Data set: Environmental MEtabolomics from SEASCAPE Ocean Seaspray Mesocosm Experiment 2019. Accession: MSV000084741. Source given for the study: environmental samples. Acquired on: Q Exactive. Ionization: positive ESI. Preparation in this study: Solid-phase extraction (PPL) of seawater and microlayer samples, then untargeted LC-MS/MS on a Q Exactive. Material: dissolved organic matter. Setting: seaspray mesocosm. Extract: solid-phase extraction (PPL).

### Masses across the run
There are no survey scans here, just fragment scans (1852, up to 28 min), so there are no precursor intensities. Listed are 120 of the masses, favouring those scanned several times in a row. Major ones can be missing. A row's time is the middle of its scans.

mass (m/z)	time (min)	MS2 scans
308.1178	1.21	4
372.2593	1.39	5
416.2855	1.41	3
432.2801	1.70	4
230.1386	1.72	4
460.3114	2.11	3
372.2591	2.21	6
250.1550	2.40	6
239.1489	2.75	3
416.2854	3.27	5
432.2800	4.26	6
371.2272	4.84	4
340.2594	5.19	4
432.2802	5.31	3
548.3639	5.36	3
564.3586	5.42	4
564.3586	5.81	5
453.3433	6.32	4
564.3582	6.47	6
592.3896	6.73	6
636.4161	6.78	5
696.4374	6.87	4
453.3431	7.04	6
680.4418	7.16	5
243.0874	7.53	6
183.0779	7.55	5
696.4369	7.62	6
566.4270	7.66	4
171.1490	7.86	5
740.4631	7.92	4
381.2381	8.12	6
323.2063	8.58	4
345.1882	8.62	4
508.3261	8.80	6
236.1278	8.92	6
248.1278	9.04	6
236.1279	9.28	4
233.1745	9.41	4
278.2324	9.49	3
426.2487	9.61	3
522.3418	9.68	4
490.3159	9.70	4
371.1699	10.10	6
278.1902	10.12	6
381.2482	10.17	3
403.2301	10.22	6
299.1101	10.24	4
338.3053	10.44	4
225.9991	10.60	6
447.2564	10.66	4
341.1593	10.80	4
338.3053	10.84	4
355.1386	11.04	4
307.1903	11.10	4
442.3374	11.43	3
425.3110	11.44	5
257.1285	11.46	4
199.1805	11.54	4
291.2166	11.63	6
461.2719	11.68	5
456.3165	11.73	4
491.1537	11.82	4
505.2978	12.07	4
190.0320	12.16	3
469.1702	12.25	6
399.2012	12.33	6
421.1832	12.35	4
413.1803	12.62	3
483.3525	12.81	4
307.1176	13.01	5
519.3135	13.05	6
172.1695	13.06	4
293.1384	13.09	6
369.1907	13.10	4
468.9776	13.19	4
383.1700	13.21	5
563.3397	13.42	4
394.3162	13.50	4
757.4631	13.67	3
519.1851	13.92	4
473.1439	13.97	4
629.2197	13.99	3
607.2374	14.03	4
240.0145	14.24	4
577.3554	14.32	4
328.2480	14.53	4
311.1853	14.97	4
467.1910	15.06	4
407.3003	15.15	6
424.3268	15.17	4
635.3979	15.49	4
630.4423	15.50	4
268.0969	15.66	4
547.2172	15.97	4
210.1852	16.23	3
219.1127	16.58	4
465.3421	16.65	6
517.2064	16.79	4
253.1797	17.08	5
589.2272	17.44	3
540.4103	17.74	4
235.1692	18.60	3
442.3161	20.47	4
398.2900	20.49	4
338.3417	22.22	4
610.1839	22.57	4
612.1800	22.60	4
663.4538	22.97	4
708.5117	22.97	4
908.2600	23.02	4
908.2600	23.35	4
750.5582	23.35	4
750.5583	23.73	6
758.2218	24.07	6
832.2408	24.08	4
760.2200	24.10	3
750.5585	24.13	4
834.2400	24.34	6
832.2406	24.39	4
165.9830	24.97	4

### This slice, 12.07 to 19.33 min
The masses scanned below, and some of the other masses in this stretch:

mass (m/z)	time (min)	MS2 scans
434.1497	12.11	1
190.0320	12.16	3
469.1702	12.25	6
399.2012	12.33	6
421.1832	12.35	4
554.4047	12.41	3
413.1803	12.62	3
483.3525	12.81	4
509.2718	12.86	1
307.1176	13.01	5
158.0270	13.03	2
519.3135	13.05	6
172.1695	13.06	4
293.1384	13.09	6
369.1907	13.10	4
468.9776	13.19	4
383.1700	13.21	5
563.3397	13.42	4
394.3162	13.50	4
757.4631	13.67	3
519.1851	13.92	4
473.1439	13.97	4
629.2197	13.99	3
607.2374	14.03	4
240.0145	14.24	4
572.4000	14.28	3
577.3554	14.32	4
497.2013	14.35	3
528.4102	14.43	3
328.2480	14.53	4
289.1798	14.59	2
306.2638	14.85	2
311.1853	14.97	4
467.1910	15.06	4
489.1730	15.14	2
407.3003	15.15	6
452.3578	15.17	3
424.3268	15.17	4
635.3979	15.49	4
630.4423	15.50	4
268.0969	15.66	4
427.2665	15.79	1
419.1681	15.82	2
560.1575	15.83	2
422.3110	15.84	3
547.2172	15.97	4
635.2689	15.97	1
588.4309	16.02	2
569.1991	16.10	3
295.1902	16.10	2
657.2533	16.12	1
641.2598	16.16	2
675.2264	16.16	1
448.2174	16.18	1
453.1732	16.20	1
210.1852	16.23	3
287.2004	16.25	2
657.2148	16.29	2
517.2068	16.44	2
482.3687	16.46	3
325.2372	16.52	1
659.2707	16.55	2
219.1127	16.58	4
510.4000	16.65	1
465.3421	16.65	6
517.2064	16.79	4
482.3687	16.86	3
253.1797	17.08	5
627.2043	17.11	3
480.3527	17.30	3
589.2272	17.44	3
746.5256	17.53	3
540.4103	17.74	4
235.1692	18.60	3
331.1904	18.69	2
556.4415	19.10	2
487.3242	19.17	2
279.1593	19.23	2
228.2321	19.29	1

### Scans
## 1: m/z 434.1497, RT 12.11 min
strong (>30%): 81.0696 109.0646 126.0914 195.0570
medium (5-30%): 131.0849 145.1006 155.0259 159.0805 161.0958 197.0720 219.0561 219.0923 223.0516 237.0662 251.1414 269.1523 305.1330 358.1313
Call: Fragments with one fitting formula: 145.1006 C11H13+, 131.0849 C10H11+, 126.0914 C7H12NO+, 109.0646 C7H9O+, 81.0696 C6H9+.

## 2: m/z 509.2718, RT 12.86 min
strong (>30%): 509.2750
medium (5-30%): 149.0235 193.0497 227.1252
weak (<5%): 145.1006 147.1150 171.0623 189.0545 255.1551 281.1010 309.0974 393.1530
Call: Fragments with one fitting formula: 145.1006 C11H13+.

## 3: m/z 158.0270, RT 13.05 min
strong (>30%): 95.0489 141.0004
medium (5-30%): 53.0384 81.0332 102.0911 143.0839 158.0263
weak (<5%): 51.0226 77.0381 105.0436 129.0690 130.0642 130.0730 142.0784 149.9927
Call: Tentative: Benzenesulfonamide (C6H7NO2S, [M+H]+), N=S(=O)(O)c1ccccc1, or a close isomer.
Peak assignments:
  158.0263 = C6H8NO2S+ (precursor)
  141.0004 = C6H5O2S+ (NH3 lost)
  95.0489 = C6H7O+ (HNOS lost)
  81.0332 = C5H5O+ (CH3NOS lost)
  77.0381 = C6H5+ (H3NO2S lost)
  53.0384 = C4H5+
  51.0226 = C4H3+

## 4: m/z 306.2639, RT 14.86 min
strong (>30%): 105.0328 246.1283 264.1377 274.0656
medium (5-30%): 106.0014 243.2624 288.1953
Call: Best ion formula, uncertain: C16H36NO4+. This scan alone may not settle the call.

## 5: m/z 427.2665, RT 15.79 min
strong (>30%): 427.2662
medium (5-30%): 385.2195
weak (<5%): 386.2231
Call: C21H40NaO7+; most likely C21H40O7 as [M+Na]+. No structure assigned. This ion alone may not settle the call.
Peak assignments:
  427.2662 = C21H40NaO7+ (precursor)
  385.2195 = C18H34NaO7+ (C3H6 lost)

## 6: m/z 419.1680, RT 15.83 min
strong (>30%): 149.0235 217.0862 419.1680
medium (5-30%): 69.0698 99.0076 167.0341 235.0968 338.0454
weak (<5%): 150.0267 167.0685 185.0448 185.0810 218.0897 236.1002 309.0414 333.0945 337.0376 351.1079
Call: Best ion formula, uncertain: C22H27O8+.
Peak assignments:
  419.1680 = C22H27O8+ (precursor)
  235.0968 = C13H15O4+
  217.0862 = C13H13O3+
  167.0341 = C8H7O4+
  149.0235 = C8H5O3+
  99.0076 = C4H3O3+
  69.0698 = C5H9+

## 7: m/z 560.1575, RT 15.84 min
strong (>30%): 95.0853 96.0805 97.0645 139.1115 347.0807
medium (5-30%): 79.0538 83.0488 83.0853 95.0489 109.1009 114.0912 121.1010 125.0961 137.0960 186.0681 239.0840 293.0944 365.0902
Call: Fragments with one fitting formula: 139.1115 C9H15O+, 137.0960 C9H13O+, 125.0961 C8H13O+, 121.1010 C9H13+, 114.0912 C6H12NO+, 109.1009 C8H13+, 97.0645 C6H9O+, 96.0805 C6H10N+, 95.0853 C7H11+, 95.0489 C6H7O+, 83.0853 C6H11+, 83.0488 C5H7O+, 79.0538 C6H7+.

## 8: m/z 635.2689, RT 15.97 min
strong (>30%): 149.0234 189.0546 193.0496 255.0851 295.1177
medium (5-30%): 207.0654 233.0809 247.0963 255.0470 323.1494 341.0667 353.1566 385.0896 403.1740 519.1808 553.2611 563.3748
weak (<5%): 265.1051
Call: C32H43O13+; most likely C32H42O13 as [M+H]+. No structure assigned. This ion alone may not settle the call.
Peak assignments:
  403.1740 = C22H27O7+
  323.1494 = C17H23O6+
  295.1177 = C15H19O6+
  255.0851 = C12H15O6+
  247.0963 = C14H15O4+
  233.0809 = C13H13O4+
  207.0654 = C11H11O4+
  193.0496 = C10H9O4+
  189.0546 = C11H9O3+
  149.0234 = C8H5O3+

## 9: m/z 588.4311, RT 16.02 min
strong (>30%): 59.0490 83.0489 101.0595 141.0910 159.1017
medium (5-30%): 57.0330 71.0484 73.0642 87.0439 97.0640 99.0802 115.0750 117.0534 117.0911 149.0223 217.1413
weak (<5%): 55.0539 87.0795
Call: Best ion formula, uncertain: C28H62NO11+.
Peak assignments:
  159.1017 = C8H15O3+
  149.0223 = C8H5O3+
  141.0910 = C8H13O2+
  117.0911 = C6H13O2+
  115.0750 = C6H11O2+
  101.0595 = C5H9O2+
  99.0802 = C6H11O+
  97.0640 = C6H9O+
  87.0795 = C5H11O+
  87.0439 = C4H7O2+
  83.0489 = C5H7O+
  73.0642 = C4H9O+
  71.0484 = C4H7O+
  59.0490 = C3H7O+
  57.0330 = C3H5O+
  55.0539 = C4H7+

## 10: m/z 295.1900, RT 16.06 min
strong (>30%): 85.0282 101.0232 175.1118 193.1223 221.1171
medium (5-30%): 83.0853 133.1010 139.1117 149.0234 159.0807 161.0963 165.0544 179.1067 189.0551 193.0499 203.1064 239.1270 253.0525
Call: C17H27O4+; most likely C17H26O4 as [M+H]+. No structure assigned.
Peak assignments:
  239.1270 = C13H19O4+ (C4H8 lost)
  221.1171 = C13H17O3+ (C4H10O lost)
  193.1223 = C12H17O2+
  179.1067 = C11H15O2+
  175.1118 = C12H15O+
  165.0544 = C9H9O3+
  161.0963 = C11H13O+
  159.0807 = C11H11O+
  149.0234 = C8H5O3+
  139.1117 = C9H15O+
  133.1010 = C10H13+
  101.0232 = C4H5O3+
  85.0282 = C4H5O2+
  83.0853 = C6H11+

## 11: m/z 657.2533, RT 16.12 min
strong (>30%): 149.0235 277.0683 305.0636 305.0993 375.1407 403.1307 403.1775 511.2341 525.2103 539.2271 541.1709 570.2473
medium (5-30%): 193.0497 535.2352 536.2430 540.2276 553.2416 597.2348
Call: Best ion formula, uncertain: C32H42NaO13+. This scan alone may not settle the call.
Peak assignments:
  539.2271 = C30H35O9+
  375.1407 = C18H24NaO7+
  305.0993 = C14H18NaO6+
  305.0636 = C13H14NaO7+
  277.0683 = C12H14NaO6+
  193.0497 = C10H9O4+
  149.0235 = C8H5O3+

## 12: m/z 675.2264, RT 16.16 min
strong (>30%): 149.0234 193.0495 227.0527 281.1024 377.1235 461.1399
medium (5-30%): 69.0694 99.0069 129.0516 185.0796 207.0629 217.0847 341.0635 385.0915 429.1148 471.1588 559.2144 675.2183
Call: C31H40NaO15+; most likely C31H40O15 as [M+Na]+. No structure assigned. This scan alone may not settle the call.
Peak assignments:
  675.2183 = C31H40NaO15+ (precursor)
  559.2144 = C27H36NaO11+
  461.1399 = C21H26NaO10+
  429.1148 = C20H22NaO9+
  385.0915 = C20H17O8+
  377.1235 = C19H21O8+
  341.0635 = C16H14NaO7+
  281.1024 = C14H17O6+
  227.0527 = C8H12NaO6+
  217.0847 = C13H13O3+
  207.0629 = C9H12NaO4+
  193.0495 = C10H9O4+
  185.0796 = C9H13O4+
  149.0234 = C8H5O3+
  129.0516 = C4H10NaO3+
  99.0069 = C4H3O3+
  69.0694 = C5H9+

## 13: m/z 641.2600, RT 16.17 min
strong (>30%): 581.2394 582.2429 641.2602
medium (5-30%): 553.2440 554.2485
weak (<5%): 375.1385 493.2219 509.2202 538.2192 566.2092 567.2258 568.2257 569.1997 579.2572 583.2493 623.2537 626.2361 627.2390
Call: C35H37N4O8+; most likely C35H36N4O8 as [M+H]+. No structure assigned.
Peak assignments:
  641.2602 = C35H37N4O8+ (precursor)
  581.2394 = C33H33N4O6+ (C2H4O2 lost)
  553.2440 = C32H33N4O5+ (C3H4O3 lost)

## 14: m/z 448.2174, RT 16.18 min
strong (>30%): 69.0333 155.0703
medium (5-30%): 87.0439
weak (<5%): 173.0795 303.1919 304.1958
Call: C20H34NO10+; most likely C20H30O10 as [M+NH4]+. No structure assigned.
Peak assignments:
  155.0703 = C8H11O3+
  87.0439 = C4H7O2+
  69.0333 = C4H5O+

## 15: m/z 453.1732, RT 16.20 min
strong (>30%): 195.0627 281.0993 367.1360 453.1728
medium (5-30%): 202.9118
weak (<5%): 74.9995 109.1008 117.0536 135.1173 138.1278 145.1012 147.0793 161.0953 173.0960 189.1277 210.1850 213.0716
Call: Elutes with scan 14, and together they fit one molecule, C20H30O10, as [M+NH4]+ there and [M+Na]+ here. [M+Na]+ of C20H30O10; best candidate, uncertain: CC1CC(=O)OC(C)CC(=O)OC(C)CC(=O)OC(C)CC(=O)OC(C)CC(=O)O1.
Chance of each structure for C20H30O10 [M+Na]+:
  CC1CC(=O)OC(C)CC(=O)OC(C)CC(=O)OC(C)CC(=O)OC(C)CC(=O)O1 (0.50)
  CCC1OC(=O)C(CC)OC(=O)C(CC)OC(=O)C(CC)OC(=O)C(CC)OC1=O (0.04)
  not listed (0.46)
Peak assignments:
  453.1728 = C20H30NaO10+ (precursor)
  367.1360 = C16H24NaO8+ (C4H6O2 lost)
  281.0993 = C12H18NaO6+
  195.0627 = C8H12NaO4+

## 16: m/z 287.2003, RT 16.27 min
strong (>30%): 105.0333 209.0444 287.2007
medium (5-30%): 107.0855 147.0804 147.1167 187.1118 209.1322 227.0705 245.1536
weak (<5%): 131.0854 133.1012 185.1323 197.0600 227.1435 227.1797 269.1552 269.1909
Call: C19H27O2+; most likely C19H26O2 as [M+H]+. No structure assigned.

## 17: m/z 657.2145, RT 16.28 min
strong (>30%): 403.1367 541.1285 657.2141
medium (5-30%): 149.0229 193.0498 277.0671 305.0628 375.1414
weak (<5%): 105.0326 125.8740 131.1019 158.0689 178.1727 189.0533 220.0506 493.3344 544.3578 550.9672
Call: C31H38NaO14+; most likely C31H38O14 as [M+Na]+. No structure assigned.

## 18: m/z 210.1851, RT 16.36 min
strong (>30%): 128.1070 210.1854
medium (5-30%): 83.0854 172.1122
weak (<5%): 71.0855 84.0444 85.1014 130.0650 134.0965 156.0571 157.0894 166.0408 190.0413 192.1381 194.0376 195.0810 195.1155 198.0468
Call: C13H24NO+; most likely C13H23NO as [M+H]+. No structure assigned.
Chance of each structure for C13H23NO [M+H]+:
  N,N-dicyclohexylformamide, O=CN(C1CCCCC1)C1CCCCC1 (0.08)
  N-cyclohexylcyclohexanecarboxamide, O=C(NC1CCCCC1)C1CCCCC1 (0.07)
  not listed (0.85)
Peak assignments:
  210.1854 = C13H24NO+ (precursor)
  128.1070 = C7H14NO+ (C6H10 lost)
  83.0854 = C6H11+

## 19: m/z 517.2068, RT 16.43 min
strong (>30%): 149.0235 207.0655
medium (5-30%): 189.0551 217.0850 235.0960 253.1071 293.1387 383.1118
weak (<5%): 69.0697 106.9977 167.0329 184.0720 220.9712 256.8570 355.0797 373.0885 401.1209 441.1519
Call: C27H33O10+; most likely C27H32O10 as [M+H]+. No structure assigned.
Peak assignments:
  383.1118 = C21H19O7+
  293.1387 = C16H21O5+
  253.1071 = C13H17O5+
  235.0960 = C13H15O4+
  217.0850 = C13H13O3+
  207.0655 = C11H11O4+
  189.0551 = C11H9O3+
  149.0235 = C8H5O3+

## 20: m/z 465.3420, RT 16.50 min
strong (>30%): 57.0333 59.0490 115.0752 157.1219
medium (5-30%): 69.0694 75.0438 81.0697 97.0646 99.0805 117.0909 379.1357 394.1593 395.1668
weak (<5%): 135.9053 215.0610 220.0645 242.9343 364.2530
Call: C24H49O8+; most likely C24H48O8 as [M+H]+. No structure assigned.
Chance of each structure:
  C=CCOCC(C)OCC(C)OCC(C)OCC(C)OCC(C)OCC(C)OCC(C)O as [M+H]+ (in silico) (0.16)
  PPG (8), CC(O)COC(C)COC(C)COC(C)COC(C)COC(C)COC(C)COC(C)CO as [M+H-H2O]+ (0.10)
  not listed (0.74)
Peak assignments:
  157.1219 = C9H17O2+
  117.0909 = C6H13O2+
  115.0752 = C6H11O2+
  99.0805 = C6H11O+
  97.0646 = C6H9O+
  81.0697 = C6H9+
  75.0438 = C3H7O2+
  69.0694 = C5H9+
  59.0490 = C3H7O+
  57.0333 = C3H5O+

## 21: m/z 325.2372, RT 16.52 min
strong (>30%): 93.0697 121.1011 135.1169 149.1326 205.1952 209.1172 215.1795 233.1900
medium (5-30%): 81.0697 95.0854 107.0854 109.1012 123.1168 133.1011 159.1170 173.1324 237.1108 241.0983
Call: Probably MG 16:3, C19H32O4, as [M+H]+.
Peak assignments:
  233.1900 = C16H25O+ (C3H8O3 lost)
  215.1795 = C16H23+
  209.1172 = C12H17O3+
  205.1952 = C15H25+
  173.1324 = C13H17+
  159.1170 = C12H15+
  149.1326 = C11H17+
  135.1169 = C10H15+
  133.1011 = C10H13+
  123.1168 = C9H15+
  121.1011 = C9H13+
  109.1012 = C8H13+
  107.0854 = C8H11+
  95.0854 = C7H11+
  93.0697 = C7H9+
  81.0697 = C6H9+

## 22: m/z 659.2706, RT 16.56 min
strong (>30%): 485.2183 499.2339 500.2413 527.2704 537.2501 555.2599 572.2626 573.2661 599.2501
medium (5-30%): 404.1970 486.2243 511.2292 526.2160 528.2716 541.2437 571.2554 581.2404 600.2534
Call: C35H39N4O9+; most likely C35H38N4O9 as [M+H]+. No structure assigned.
Peak assignments:
  599.2501 = C33H35N4O7+ (C2H4O2 lost)
  572.2626 = C34H38NO7+ (CHN3O2 lost)
  555.2599 = C32H35N4O5+
  528.2716 = C31H36N4O4+•
  526.2160 = C27H32N3O8+
  511.2292 = C27H33N3O7+•
  499.2339 = C29H31N4O4+
  485.2183 = C28H29N4O4+
  404.1970 = C24H26N3O3+

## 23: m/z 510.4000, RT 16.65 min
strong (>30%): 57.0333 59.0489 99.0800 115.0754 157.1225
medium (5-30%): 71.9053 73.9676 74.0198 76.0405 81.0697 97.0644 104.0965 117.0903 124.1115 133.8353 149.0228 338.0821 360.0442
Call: Best ion formula, uncertain: C26H56NO8+.
Peak assignments:
  157.1225 = C9H17O2+
  149.0228 = C8H5O3+
  117.0903 = C6H13O2+
  115.0754 = C6H11O2+
  99.0800 = C6H11O+
  97.0644 = C6H9O+
  81.0697 = C6H9+
  59.0489 = C3H7O+
  57.0333 = C3H5O+

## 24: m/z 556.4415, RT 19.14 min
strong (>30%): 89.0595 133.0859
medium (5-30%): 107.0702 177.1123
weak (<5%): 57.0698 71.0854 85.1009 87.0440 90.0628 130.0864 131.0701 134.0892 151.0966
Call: Likely Octaethylene glycol monododecyl ether, CCCCCCCCCCCCOCCOCCOCCOCCOCCOCCOCCOCCO or a close isomer (C28H58O9, [M+NH4]+).
Peak assignments:
  177.1123 = C8H17O4+
  133.0859 = C6H13O3+
  107.0702 = C4H11O3+
  89.0595 = C4H9O2+
  87.0440 = C4H7O2+

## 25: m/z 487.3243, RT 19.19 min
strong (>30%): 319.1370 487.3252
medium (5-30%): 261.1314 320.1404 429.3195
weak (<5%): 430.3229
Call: C24H48NaO8+; most likely C24H48O8 as [M+Na]+. No structure assigned.

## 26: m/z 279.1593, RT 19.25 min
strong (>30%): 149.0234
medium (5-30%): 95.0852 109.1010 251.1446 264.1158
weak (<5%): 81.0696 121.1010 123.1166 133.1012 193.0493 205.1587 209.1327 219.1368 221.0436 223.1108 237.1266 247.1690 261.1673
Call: C16H23O4+; most likely C16H22O4 as [M+H]+. No structure assigned. Class: Benzene and substituted derivatives.
Chance of each structure for C16H22O4 [M+H]+:
  Dibutyl phthalate, CCCCOC(=O)c1ccccc1C(=O)OCCCC (0.17)
  Diisobutyl phthalate, CC(C)COC(=O)c1ccccc1C(=O)OCC(C)C (0.05)
  Octyl hydrogen phthalate, CCCCCCCCOC(=O)c1ccccc1C(=O)O (0.04)
  MEHP, CCCCC(CC)COC(=O)c1ccccc1C(=O)O (0.04)
  Di-tert-butyl phthalate, CC(C)(C)OC(=O)c1ccccc1C(=O)OC(C)(C)C (0.03)
  not listed (0.67)
Peak assignments:
  149.0234 = C8H5O3+
  123.1166 = C9H15+
  109.1010 = C8H13+
  95.0852 = C7H11+
  81.0696 = C6H9+

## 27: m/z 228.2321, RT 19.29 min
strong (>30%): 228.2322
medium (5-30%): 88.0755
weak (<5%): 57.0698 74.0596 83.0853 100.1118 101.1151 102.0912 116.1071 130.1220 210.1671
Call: Likely Tetradecanamide, CCCCCCCCCCCCCC(N)=O or a close isomer (C14H29NO, [M+H]+).
Peak assignments:
  228.2322 = C14H30NO+ (precursor)
  130.1220 = C7H16NO+ (C7H14 lost)
  116.1071 = C6H14NO+
  102.0912 = C5H12NO+
  100.1118 = C6H14N+
  88.0755 = C4H10NO+
  83.0853 = C6H11+
  74.0596 = C3H8NO+
  57.0698 = C4H9+

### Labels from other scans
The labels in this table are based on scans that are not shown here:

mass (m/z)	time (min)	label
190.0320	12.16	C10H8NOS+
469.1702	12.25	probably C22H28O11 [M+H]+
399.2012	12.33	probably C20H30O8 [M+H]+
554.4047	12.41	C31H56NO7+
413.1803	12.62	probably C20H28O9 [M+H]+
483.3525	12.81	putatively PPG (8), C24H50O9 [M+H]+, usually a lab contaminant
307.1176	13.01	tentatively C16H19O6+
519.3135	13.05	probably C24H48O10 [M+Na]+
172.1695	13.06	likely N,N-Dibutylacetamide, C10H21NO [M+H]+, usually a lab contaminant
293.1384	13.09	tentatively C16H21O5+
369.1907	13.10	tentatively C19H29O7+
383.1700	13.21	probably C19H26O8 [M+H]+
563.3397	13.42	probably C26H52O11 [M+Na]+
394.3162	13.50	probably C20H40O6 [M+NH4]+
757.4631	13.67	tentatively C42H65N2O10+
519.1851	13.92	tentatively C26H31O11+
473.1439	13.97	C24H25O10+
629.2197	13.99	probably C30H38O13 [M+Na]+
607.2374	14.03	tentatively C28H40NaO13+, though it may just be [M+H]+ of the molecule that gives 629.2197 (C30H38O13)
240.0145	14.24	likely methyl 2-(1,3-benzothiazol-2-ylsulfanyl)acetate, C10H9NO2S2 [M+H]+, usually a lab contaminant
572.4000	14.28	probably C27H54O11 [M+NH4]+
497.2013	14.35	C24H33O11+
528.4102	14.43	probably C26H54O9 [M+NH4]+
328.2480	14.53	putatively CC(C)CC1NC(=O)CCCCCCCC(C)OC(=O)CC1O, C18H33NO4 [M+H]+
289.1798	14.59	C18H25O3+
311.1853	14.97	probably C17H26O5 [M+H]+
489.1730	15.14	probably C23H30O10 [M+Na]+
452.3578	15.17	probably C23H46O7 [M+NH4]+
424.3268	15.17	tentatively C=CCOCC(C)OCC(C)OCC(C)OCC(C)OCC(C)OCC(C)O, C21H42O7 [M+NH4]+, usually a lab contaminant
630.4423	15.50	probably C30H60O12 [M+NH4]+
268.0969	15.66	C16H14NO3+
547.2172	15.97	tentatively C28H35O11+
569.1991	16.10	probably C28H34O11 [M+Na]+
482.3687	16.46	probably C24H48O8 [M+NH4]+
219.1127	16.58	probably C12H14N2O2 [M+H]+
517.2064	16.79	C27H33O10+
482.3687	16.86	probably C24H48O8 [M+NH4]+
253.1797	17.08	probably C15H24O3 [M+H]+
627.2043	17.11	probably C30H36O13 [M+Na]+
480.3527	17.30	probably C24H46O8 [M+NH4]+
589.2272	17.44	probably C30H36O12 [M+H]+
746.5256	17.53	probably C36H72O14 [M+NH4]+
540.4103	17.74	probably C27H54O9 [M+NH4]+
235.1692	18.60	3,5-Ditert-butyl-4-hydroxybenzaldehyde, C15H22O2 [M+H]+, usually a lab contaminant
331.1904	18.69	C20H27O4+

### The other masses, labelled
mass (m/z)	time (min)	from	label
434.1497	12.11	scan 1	no label
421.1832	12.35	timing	probably [M+Na]+ of the molecule that gives 399.2012 (C20H30O8)
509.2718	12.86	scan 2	no label
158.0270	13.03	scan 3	tentatively Benzenesulfonamide or an isomer, C6H7NO2S [M+H]+
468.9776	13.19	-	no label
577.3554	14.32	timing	probably [M+Na]+ of the molecule that gives 572.4000 (C27H54O11)
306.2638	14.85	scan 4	tentatively C16H36NO4+
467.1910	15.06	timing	probably [M+H]+ of the molecule that gives 489.1730 (C23H30O10)
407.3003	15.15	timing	probably [M+H]+ of the molecule that gives 424.3268 (tentatively C=CCOCC(C)OCC(C)OCC(C)OCC(C)OCC(C)OCC(C)O), usually a lab contaminant
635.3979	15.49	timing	probably [M+Na]+ of the molecule that gives 630.4423 (C30H60O12)
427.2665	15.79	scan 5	probably C21H40O7 [M+Na]+
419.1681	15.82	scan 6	tentatively C22H27O8+
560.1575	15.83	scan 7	no label
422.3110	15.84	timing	probably [M+NH4]+ of the molecule that gives 427.2665 (C21H40O7)
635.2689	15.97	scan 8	probably C32H42O13 [M+H]+
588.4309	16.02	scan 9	tentatively C28H62NO11+
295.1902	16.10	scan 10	probably C17H26O4 [M+H]+
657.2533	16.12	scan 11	tentatively C32H42NaO13+
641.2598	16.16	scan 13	probably C35H36N4O8 [M+H]+
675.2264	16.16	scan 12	probably C31H40O15 [M+Na]+
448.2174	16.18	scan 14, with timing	probably [M+NH4]+ of the molecule that gives 453.1732 (C20H30O10), usually a lab contaminant
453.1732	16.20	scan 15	tentatively CC1CC(=O)OC(C)CC(=O)OC(C)CC(=O)OC(C)CC(=O)OC(C)CC(=O)O1, C20H30O10 [M+Na]+, usually a lab contaminant
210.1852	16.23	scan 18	probably C13H23NO [M+H]+
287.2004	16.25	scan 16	probably C19H26O2 [M+H]+
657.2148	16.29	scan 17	probably C31H38O14 [M+Na]+
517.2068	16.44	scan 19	probably C27H32O10 [M+H]+
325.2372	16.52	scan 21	likely MG 16:3, C19H32O4 [M+H]+
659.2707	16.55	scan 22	probably C35H38N4O9 [M+H]+
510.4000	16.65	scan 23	tentatively C26H56NO8+
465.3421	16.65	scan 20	probably C24H48O8 [M+H]+
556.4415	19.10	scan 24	likely Octaethylene glycol monododecyl ether or an isomer, C28H58O9 [M+NH4]+, usually a lab contaminant
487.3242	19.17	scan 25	probably C24H48O8 [M+Na]+
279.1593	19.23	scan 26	probably C16H22O4 [M+H]+
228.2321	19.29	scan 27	likely Tetradecanamide or an isomer, C14H29NO [M+H]+, usually a lab contaminant

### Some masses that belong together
- At 12.33 min, 2 masses probably come from one molecule, C20H30O8: 399.2012 [M+H]+ and 421.1832 [M+Na]+.
- At 14.28 min, 2 masses probably come from one molecule, C27H54O11: 572.4000 [M+NH4]+ and 577.3554 [M+Na]+.
- At 15.14 min, 2 masses probably come from one molecule, C23H30O10: 489.1730 [M+Na]+ and 467.1910 [M+H]+.
- At 15.17 min, 2 masses probably come from one molecule, tentatively C=CCOCC(C)OCC(C)OCC(C)OCC(C)OCC(C)OCC(C)O (C21H42O7), usually a lab contaminant: 424.3268 [M+NH4]+ and 407.3003 [M+H]+.
- At 15.50 min, 2 masses probably come from one molecule, C30H60O12: 630.4423 [M+NH4]+ and 635.3979 [M+Na]+.
- At 15.79 min, 2 masses probably come from one molecule, C21H40O7: 427.2665 [M+Na]+ and 422.3110 [M+NH4]+.
- At 16.20 min, 2 masses probably come from one molecule, tentatively CC1CC(=O)OC(C)CC(=O)OC(C)CC(=O)OC(C)CC(=O)OC(C)CC(=O)O1 (C20H30O10), usually a lab contaminant: 453.1732 [M+Na]+ and 448.2174 [M+NH4]+.